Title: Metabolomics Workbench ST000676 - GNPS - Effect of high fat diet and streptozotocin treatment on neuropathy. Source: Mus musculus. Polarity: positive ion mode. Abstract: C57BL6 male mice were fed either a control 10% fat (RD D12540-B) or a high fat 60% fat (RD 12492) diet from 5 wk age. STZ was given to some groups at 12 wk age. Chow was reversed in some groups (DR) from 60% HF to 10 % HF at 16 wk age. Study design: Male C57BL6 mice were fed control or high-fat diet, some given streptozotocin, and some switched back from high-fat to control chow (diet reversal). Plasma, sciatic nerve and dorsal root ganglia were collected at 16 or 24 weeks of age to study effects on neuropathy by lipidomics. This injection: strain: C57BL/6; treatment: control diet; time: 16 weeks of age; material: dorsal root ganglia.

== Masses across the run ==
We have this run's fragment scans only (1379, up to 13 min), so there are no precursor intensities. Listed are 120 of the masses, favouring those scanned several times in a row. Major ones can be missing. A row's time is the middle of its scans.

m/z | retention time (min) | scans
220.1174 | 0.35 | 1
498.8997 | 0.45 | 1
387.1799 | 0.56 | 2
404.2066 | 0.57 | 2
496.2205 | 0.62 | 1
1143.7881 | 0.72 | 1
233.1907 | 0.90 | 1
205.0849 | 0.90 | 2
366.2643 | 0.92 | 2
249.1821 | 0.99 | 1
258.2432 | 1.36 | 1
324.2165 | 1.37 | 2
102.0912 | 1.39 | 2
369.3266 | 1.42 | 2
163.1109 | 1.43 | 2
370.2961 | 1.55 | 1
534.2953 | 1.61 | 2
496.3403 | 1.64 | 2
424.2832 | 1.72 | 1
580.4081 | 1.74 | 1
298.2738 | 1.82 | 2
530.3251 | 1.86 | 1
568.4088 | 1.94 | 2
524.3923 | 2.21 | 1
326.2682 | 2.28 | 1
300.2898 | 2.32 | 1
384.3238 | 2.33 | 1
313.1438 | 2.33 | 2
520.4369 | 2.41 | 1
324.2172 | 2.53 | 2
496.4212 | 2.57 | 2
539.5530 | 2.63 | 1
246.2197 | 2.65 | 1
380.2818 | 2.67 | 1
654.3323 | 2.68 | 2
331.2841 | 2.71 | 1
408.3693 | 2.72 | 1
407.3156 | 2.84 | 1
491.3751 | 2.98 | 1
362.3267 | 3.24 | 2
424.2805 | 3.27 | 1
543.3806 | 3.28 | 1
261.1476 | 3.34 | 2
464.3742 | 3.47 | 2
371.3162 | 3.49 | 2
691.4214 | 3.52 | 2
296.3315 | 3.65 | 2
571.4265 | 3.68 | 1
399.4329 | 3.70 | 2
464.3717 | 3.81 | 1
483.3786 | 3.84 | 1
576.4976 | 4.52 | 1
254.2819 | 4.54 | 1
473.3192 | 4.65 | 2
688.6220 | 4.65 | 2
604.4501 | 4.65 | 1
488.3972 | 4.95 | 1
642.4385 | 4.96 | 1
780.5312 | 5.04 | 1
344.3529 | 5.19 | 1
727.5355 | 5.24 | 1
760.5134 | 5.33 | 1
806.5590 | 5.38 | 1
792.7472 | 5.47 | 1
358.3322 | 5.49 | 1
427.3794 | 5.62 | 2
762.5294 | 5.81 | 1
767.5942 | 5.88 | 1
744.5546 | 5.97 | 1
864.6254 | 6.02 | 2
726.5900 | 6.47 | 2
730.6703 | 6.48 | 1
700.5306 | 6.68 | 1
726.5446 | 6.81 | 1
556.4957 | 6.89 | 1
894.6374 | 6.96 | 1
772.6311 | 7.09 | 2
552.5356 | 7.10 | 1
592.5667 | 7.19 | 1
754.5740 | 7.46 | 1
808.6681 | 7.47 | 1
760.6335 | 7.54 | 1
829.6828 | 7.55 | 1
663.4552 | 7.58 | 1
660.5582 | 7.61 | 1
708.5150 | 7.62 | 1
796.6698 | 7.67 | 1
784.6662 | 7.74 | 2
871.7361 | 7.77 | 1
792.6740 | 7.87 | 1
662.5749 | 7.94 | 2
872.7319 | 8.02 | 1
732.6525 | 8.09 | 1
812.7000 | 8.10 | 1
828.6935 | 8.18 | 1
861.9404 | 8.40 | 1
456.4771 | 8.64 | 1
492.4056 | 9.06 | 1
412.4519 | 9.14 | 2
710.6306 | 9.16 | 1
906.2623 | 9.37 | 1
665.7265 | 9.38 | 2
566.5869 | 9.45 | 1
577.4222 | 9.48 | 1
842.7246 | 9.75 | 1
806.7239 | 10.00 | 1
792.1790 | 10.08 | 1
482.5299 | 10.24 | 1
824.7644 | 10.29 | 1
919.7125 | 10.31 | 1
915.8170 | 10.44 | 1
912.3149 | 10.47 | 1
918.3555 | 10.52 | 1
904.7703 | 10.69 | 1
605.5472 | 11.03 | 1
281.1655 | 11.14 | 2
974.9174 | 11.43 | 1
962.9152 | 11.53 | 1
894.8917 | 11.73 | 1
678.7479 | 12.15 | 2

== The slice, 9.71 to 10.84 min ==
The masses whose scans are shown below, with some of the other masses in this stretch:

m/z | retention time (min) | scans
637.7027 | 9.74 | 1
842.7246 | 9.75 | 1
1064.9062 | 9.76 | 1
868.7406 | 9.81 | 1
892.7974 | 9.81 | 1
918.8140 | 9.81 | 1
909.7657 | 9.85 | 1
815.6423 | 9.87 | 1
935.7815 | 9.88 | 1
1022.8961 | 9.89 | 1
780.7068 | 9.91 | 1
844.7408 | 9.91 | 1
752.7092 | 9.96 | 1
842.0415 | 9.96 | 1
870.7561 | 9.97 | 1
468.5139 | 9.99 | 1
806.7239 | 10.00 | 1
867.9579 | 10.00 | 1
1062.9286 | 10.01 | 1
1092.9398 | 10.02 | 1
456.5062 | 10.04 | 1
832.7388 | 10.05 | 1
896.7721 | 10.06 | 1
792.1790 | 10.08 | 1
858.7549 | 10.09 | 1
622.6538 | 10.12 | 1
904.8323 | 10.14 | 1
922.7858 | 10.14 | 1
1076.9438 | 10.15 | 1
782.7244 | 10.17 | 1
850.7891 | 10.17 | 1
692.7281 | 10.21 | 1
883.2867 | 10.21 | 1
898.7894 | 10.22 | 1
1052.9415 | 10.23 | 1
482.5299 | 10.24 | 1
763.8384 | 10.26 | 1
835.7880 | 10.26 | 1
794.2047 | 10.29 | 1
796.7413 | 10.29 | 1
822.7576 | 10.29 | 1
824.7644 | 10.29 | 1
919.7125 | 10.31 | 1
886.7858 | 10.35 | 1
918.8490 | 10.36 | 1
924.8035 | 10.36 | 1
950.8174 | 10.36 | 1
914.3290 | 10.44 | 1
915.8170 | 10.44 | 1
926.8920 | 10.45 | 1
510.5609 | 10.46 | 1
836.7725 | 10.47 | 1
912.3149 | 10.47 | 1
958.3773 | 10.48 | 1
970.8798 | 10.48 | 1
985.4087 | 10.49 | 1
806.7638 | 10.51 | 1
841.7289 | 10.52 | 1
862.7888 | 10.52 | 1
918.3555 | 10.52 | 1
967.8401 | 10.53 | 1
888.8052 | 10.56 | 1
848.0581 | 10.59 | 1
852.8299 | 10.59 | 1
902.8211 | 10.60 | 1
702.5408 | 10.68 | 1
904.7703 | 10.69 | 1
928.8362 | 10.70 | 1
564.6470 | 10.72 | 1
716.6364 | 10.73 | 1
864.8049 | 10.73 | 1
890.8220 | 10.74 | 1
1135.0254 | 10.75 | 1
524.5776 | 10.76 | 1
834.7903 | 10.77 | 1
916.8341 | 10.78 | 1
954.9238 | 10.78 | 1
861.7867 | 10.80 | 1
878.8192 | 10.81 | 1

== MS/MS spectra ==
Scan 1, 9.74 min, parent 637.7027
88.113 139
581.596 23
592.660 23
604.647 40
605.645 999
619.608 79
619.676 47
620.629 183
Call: Reads as inorganic or metal-containing ion. (p = 0.80)

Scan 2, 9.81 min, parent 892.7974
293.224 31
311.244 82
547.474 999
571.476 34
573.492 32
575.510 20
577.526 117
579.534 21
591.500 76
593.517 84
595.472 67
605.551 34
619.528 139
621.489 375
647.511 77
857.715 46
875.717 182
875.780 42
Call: Ion formula probably C55H106NO7+.
Annotated peaks:
547.474 C35H63O4+
591.500 C37H67O5+
593.517 C37H69O5+
619.528 C39H71O5+

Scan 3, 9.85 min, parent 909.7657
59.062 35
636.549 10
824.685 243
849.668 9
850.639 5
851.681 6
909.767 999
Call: The ion is C57H101N2O6+. Another ion of the same compound would help confirm this. (p = 0.90).
Annotated peaks:
824.685 C53H92O6+•
909.767 C57H101N2O6+ precursor

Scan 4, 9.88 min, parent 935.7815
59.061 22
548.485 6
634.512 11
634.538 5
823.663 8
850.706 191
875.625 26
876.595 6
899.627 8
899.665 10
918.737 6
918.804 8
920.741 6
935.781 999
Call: The ion is C59H103N2O6+. Another ion of the same compound would help confirm this. (p = 0.93).
Annotated peaks:
59.061 C2H7N2+
850.706 C58H92NO3+
935.781 C59H103N2O6+ precursor

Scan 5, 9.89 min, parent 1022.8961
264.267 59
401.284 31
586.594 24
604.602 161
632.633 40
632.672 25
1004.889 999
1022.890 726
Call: C62H120NO9+; most likely C62H119NO9 as [M+H]+. No structure assigned. (p = 0.96). Likely class: Sphingolipids.
Candidates for C62H119NO9 [M+H]+, with the chance of each:
CCCCCCCCCCCCCC=CC(O)C(COC1OC(CO)C(O)C(O)C1OC(=O)CCCCCCCCCCCCCCC)NC(=O)CCCCCCCCCCCCCCCCCCCCC (in silico) 20%
CCCCCCCCCCCCCC=CC(O)C(COC1OC(COC(=O)CCCCCCCCCCCCCCC)C(O)C(O)C1O)NC(=O)CCCCCCCCCCCCCCCCCCCCC (in silico) 4%
something else 76%
Annotated peaks:
264.267 C18H34N+
604.602 C40H78NO2+
632.633 C42H82NO2+
1004.889 C62H118NO8+ (loss of H2O)
1022.890 C62H120NO9+ precursor

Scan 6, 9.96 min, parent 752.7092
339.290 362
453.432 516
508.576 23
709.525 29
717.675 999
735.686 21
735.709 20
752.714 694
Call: C47H94NO5+; most likely C47H90O5 as [M+NH4]+. No structure assigned. (p = 1.00).
Annotated peaks:
339.290 C21H39O3+
453.432 C29H57O3+
717.675 C47H89O4+ (loss of H2O + NH3)
752.714 C47H94NO5+ precursor

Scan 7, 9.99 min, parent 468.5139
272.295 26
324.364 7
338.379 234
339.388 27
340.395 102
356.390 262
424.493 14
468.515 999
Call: C31H66NO+; most likely C31H66NO as [M]+. No structure assigned. (p = 0.85).
Annotated peaks:
272.295 C17H38NO+ (loss of C14H28)
338.379 C23H48N+ (loss of C8H18O)
340.395 C23H50N+ (loss of C8H16O)
356.390 C23H50NO+ (loss of C8H16)
468.515 C31H66NO+ precursor

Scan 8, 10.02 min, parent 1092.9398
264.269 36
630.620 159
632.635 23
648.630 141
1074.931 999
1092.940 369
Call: C66H126NO10+; most likely C66H125NO10 as [M+H]+. No structure assigned. (p = 0.99). Likely class: Sphingolipids.
Candidates for C66H125NO10 [M+H]+, with the chance of each:
CCCCCCC=CCCCCCCCCCC(=O)OC1C(OCC(NC(=O)C(O)CCCCCCCCCCCCCCCCCCCCCC)C(O)C=CCCCCCCCCCCCCC)OC(CO)C(O)C1O 15%
something else 85%
Annotated peaks:
630.620 C42H80NO2+
648.630 C42H82NO3+
1074.931 C66H124NO9+ (loss of H2O)
1092.940 C66H126NO10+ precursor

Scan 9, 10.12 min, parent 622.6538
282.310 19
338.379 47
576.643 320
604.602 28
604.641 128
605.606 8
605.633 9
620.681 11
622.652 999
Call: C41H84NO2+; most likely C41H83NO2 as [M+H]+. No structure assigned. (p = 0.89).
Annotated peaks:
338.379 C23H48N+
576.643 C40H82N+ (loss of CH2O2)
604.641 C41H82NO+ (loss of H2O)
622.652 C41H84NO2+ precursor

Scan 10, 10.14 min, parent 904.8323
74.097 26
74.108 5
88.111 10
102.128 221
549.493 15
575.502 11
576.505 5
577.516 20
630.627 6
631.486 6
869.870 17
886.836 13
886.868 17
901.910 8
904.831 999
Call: Ion formula probably C57H110NO6+. A better scan would help confirm this. (p = 0.70).
Annotated peaks:
575.502 C37H67O4+
577.516 C37H69O4+
904.831 C57H110NO6+ precursor

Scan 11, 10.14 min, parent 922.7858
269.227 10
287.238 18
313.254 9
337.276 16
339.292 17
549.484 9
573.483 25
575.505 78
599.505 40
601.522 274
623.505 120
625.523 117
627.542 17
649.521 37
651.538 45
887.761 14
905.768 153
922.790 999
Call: The ion is C59H104NO6+. (p = 1.00). Likely class: Glycerolipids.
Annotated peaks:
287.238 C20H31O+
599.505 C39H67O4+
623.505 C41H67O4+
649.521 C43H69O4+
651.538 C43H71O4+
922.790 C59H104NO6+ precursor

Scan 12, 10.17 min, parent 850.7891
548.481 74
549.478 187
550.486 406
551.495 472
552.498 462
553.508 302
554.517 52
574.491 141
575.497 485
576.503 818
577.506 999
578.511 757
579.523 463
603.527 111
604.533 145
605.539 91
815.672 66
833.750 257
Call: Ion formula probably C53H104NO6+.

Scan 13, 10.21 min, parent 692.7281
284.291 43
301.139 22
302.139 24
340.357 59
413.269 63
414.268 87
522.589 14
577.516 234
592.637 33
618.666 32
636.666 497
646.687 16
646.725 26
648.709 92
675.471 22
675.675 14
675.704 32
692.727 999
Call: Reads as inorganic or metal-containing ion. (p = 0.80)

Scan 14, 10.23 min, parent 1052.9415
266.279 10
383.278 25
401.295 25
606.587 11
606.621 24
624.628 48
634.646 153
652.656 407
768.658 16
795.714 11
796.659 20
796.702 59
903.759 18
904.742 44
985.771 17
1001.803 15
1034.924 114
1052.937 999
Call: Ion formula probably C64H124NO9+. The selected precursor is its M+2 isotope peak. (p = 0.59)

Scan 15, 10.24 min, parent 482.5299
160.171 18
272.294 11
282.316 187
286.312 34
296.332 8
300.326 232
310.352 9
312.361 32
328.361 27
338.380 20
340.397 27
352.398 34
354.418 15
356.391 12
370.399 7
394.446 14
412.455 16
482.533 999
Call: Formula candidates: C32H68NO+, score 0.72. Top candidate: [M+H]+ of C32H67NO. If C32H68NO+: peaks explained: 338.380 C23H48N+, 312.361 C21H46N+, 300.326 C19H42NO+, 286.312 C18H40NO+, 282.316 C19H40N+, 272.294 C17H38NO+.

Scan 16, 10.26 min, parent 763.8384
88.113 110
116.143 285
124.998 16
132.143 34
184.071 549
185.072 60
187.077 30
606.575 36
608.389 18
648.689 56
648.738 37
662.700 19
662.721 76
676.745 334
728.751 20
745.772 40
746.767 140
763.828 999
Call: Low-mass fragments fit 116.143 C7H18N+, 88.113 C5H14N+.

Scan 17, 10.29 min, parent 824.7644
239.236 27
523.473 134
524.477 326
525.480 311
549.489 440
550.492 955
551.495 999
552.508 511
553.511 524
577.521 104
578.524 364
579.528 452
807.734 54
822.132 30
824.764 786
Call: Ion formula probably C51H100NO6+. The selected precursor is its M+2 isotope peak. (p = 0.71)

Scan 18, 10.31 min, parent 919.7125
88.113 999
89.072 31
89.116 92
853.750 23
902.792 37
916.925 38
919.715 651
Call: Ion formula probably C57H100KO6+. Another ion of the same compound would help confirm this.

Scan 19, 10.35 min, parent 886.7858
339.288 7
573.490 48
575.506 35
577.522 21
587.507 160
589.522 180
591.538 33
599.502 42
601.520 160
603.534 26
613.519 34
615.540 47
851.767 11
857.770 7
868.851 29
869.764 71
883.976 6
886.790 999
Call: The ion is C56H104NO6+. (p = 1.00).
Annotated peaks:
573.490 C37H65O4+
575.506 C37H67O4+
577.522 C37H69O4+
589.522 C38H69O4+
599.502 C39H67O4+
601.520 C39H69O4+
603.534 C39H71O4+
613.519 C40H69O4+
886.790 C56H104NO6+ precursor

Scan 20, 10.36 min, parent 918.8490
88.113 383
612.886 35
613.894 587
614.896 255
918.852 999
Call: Ion formula probably C58H112NO6+.

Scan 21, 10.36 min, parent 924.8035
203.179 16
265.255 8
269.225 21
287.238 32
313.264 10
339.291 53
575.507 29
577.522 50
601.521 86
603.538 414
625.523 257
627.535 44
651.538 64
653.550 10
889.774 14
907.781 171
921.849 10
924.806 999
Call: The ion is C59H106NO6+. (p = 1.00). Likely class: Glycerolipids.
Annotated peaks:
269.225 C20H29+
287.238 C20H31O+
339.291 C21H39O3+
601.521 C39H69O4+
627.535 C41H71O4+
651.538 C43H71O4+
924.806 C59H106NO6+ precursor

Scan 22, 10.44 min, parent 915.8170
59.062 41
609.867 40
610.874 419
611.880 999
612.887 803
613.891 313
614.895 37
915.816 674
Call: Ion formula probably C57H107N2O6+. Another ion of the same compound would help confirm this. Some main peaks are unassigned, so the spectrum may be mixed.

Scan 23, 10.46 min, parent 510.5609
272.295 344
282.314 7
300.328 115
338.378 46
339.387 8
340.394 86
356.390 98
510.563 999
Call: C34H72NO+; most likely C34H72NO as [M]+. No structure assigned. (p = 0.76).
Candidates for C34H72NO [M]+, with the chance of each:
CCCCCCCCCCCCCCCCC[N+](CCO)(CCCC)CCCCCCCCCCC (in silico) 14%
something else 86%
Annotated peaks:
272.295 C17H38NO+
338.378 C23H48N+ (loss of C11H24O)
340.394 C23H50N+ (loss of C11H22O)
356.390 C23H50NO+ (loss of C11H22)
510.563 C34H72NO+ precursor

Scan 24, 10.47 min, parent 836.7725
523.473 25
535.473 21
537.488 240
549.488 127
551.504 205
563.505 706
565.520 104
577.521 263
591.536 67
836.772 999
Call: Lipid: TG 49:1 (C52H98O6, [M+NH4]+). Only the total of carbons and double bonds is known.
Annotated peaks:
537.488 C34H65O4+
549.488 C35H65O4+
551.504 C35H67O4+
563.505 C36H67O4+
565.520 C36H69O4+
577.521 C37H69O4+
591.536 C38H71O4+
836.772 C52H102NO6+ precursor

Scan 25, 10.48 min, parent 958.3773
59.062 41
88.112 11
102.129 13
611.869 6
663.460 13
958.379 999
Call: Low-mass fragments fit 102.129 C6H16N+, 88.112 C5H14N+.

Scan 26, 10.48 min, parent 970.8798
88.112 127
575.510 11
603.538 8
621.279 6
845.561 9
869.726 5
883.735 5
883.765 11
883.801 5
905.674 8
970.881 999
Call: Ion formula probably C62H116NO6+. (p = 0.83) Likely class: Glycerolipids.

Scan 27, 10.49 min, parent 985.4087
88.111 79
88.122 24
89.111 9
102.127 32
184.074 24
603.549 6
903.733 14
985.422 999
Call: Low-mass fragments fit 102.127 C6H16N+, 88.111 C5H14N+.

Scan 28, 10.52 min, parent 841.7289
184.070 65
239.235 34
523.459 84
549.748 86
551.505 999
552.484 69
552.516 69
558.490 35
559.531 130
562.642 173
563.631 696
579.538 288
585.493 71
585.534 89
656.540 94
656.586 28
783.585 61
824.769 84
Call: Appears at about the same time as scan 24, and together they fit one molecule, C52H98O6, as [M+NH4]+ there and [M+Na]+ here. That would make the ion C52H98NaO6+.
Annotated peaks:
551.505 C35H67O4+
559.531 C34H71O5+

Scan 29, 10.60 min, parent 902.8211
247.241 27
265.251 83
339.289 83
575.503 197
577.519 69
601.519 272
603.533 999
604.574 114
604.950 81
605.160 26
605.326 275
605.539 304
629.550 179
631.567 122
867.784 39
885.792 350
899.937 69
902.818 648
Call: The ion is C57H108NO6+. (p = 1.00). Likely class: Glycerolipids.
Annotated peaks:
265.251 C18H33O+
339.289 C21H39O3+
575.503 C37H67O4+
577.519 C37H69O4+
601.519 C39H69O4+
603.533 C39H71O4+
605.539 C38H71NO4+•
629.550 C41H73O4+
631.567 C41H75O4+
885.792 C57H105O6+ (loss of NH3)
902.818 C57H108NO6+ precursor

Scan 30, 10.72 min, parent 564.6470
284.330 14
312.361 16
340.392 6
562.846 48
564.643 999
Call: Ion formula probably C39H82N+.

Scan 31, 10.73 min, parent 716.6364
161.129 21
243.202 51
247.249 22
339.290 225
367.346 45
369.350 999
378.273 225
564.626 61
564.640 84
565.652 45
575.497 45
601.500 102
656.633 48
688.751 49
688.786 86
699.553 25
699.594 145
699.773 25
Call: The ion is C49H82NO2+. (p = 0.93). Likely class: Steroids and steroid derivatives. A better scan would help confirm this.
Annotated peaks:
339.290 C24H37N+•
369.350 C27H45+
601.500 C42H65O2+ (loss of C7H17N)

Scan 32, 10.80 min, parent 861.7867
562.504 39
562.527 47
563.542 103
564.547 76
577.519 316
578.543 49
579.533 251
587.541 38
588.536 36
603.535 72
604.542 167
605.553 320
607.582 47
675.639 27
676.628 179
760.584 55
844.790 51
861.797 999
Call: C55H105O6+; most likely C55H104O6 as [M+H]+. No structure assigned. (p = 0.89). Likely class: Glycerolipids.
Annotated peaks:
563.542 C37H71O3+
577.519 C37H69O4+
579.533 C37H71O4+
587.541 C39H71O3+
603.535 C39H71O4+
604.542 C39H72O4+•
605.553 C39H73O4+
844.790 C55H104O5+•
861.797 C55H105O6+ precursor

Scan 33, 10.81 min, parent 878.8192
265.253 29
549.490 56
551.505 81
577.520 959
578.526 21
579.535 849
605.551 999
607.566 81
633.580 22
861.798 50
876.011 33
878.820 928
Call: Elutes with scan 32, and the two masses fit one molecule, C55H104O6, as [M+H]+ there and [M+NH4]+ here. triacylglycerol; TG 52:1; C55H104O6; [M+NH4]+. Sum composition; the individual chains are not resolved.
Annotated peaks:
549.490 C35H65O4+
551.505 C35H67O4+
577.520 C37H69O4+
579.535 C37H71O4+
605.551 C39H73O4+
607.566 C39H75O4+
878.820 C55H108NO6+ precursor

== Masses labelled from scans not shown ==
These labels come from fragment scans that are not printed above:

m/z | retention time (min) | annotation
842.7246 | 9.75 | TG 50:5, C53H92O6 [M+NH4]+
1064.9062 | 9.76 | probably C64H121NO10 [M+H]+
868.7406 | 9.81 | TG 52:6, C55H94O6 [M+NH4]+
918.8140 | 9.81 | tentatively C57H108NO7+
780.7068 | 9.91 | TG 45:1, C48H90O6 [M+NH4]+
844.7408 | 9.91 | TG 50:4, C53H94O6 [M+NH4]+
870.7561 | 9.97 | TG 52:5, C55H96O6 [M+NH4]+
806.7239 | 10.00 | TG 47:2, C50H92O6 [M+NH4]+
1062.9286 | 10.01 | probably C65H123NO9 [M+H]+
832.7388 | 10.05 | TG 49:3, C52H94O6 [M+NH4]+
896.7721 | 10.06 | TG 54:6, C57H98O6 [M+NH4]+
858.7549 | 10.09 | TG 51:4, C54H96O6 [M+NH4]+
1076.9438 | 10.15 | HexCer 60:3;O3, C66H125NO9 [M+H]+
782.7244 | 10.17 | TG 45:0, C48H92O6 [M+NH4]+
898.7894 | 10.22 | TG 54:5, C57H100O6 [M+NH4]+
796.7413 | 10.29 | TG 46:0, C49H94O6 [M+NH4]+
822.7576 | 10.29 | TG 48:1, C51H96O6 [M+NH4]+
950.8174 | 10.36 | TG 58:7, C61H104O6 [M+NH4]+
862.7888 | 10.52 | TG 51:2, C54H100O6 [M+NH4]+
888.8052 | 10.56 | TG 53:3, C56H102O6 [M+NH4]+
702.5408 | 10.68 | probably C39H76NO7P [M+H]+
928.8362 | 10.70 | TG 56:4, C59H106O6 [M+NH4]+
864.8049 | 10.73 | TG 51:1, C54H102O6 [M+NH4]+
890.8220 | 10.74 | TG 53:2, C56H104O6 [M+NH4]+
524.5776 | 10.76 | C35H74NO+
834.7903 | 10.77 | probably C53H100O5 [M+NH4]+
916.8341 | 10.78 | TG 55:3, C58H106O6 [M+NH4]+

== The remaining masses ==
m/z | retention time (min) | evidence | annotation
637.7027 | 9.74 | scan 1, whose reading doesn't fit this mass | not assigned
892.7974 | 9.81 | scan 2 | tentatively C55H106NO7+
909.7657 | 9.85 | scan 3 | probably C57H101N2O6+
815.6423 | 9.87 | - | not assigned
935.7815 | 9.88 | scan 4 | probably C59H103N2O6+
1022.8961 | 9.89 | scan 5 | probably C62H119NO9 [M+H]+
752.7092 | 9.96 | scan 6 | probably C47H90O5 [M+NH4]+
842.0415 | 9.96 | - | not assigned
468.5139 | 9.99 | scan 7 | probably C31H66NO [M]+
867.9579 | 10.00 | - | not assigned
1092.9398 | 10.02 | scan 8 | probably C66H125NO10 [M+H]+
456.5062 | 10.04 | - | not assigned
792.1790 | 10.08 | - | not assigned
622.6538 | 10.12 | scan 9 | probably C41H83NO2 [M+H]+
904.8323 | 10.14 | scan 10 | tentatively C57H110NO6+
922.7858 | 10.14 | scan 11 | C59H104NO6+
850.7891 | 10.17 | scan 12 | tentatively C53H104NO6+
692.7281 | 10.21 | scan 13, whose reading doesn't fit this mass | not assigned
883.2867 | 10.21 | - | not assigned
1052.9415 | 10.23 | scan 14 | perhaps an isotope peak of C64H124NO9+
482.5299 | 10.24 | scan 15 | not assigned
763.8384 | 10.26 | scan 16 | not assigned
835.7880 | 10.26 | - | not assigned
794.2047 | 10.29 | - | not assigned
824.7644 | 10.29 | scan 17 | perhaps an isotope peak of C51H100NO6+
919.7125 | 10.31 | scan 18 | tentatively C57H100KO6+
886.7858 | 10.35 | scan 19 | C56H104NO6+
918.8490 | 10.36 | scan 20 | tentatively C58H112NO6+
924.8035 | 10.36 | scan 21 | C59H106NO6+
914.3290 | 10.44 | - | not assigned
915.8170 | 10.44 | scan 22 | tentatively C57H107N2O6+ (the spectrum may be mixed)
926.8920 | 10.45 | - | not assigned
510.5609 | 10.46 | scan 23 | probably C34H72NO [M]+
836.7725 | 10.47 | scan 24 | TG 49:1, C52H98O6 [M+NH4]+
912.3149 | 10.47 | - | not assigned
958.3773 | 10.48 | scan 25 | not assigned
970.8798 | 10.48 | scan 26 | tentatively C62H116NO6+
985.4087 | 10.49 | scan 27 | not assigned
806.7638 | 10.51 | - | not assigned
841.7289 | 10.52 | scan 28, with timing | probably [M+Na]+ of the molecule that gives 836.7725 (TG 49:1)
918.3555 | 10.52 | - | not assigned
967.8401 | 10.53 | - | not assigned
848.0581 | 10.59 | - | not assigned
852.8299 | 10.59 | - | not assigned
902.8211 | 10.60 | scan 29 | C57H108NO6+
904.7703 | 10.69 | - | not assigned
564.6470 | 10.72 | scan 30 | tentatively C39H82N+
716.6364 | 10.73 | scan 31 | probably C49H82NO2+
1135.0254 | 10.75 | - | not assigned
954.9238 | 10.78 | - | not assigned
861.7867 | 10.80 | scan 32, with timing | probably [M+H]+ of the molecule that gives 878.8192 (TG 52:1)
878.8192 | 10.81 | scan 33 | TG 52:1, C55H104O6 [M+NH4]+

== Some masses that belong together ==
- At 10.47 min, 2 masses probably come from one molecule, TG 49:1 (C52H98O6): 836.7725 [M+NH4]+ and 841.7289 [M+Na]+.
- At 10.81 min, 2 masses probably come from one molecule, TG 52:1 (C55H104O6): 878.8192 [M+NH4]+ and 861.7867 [M+H]+.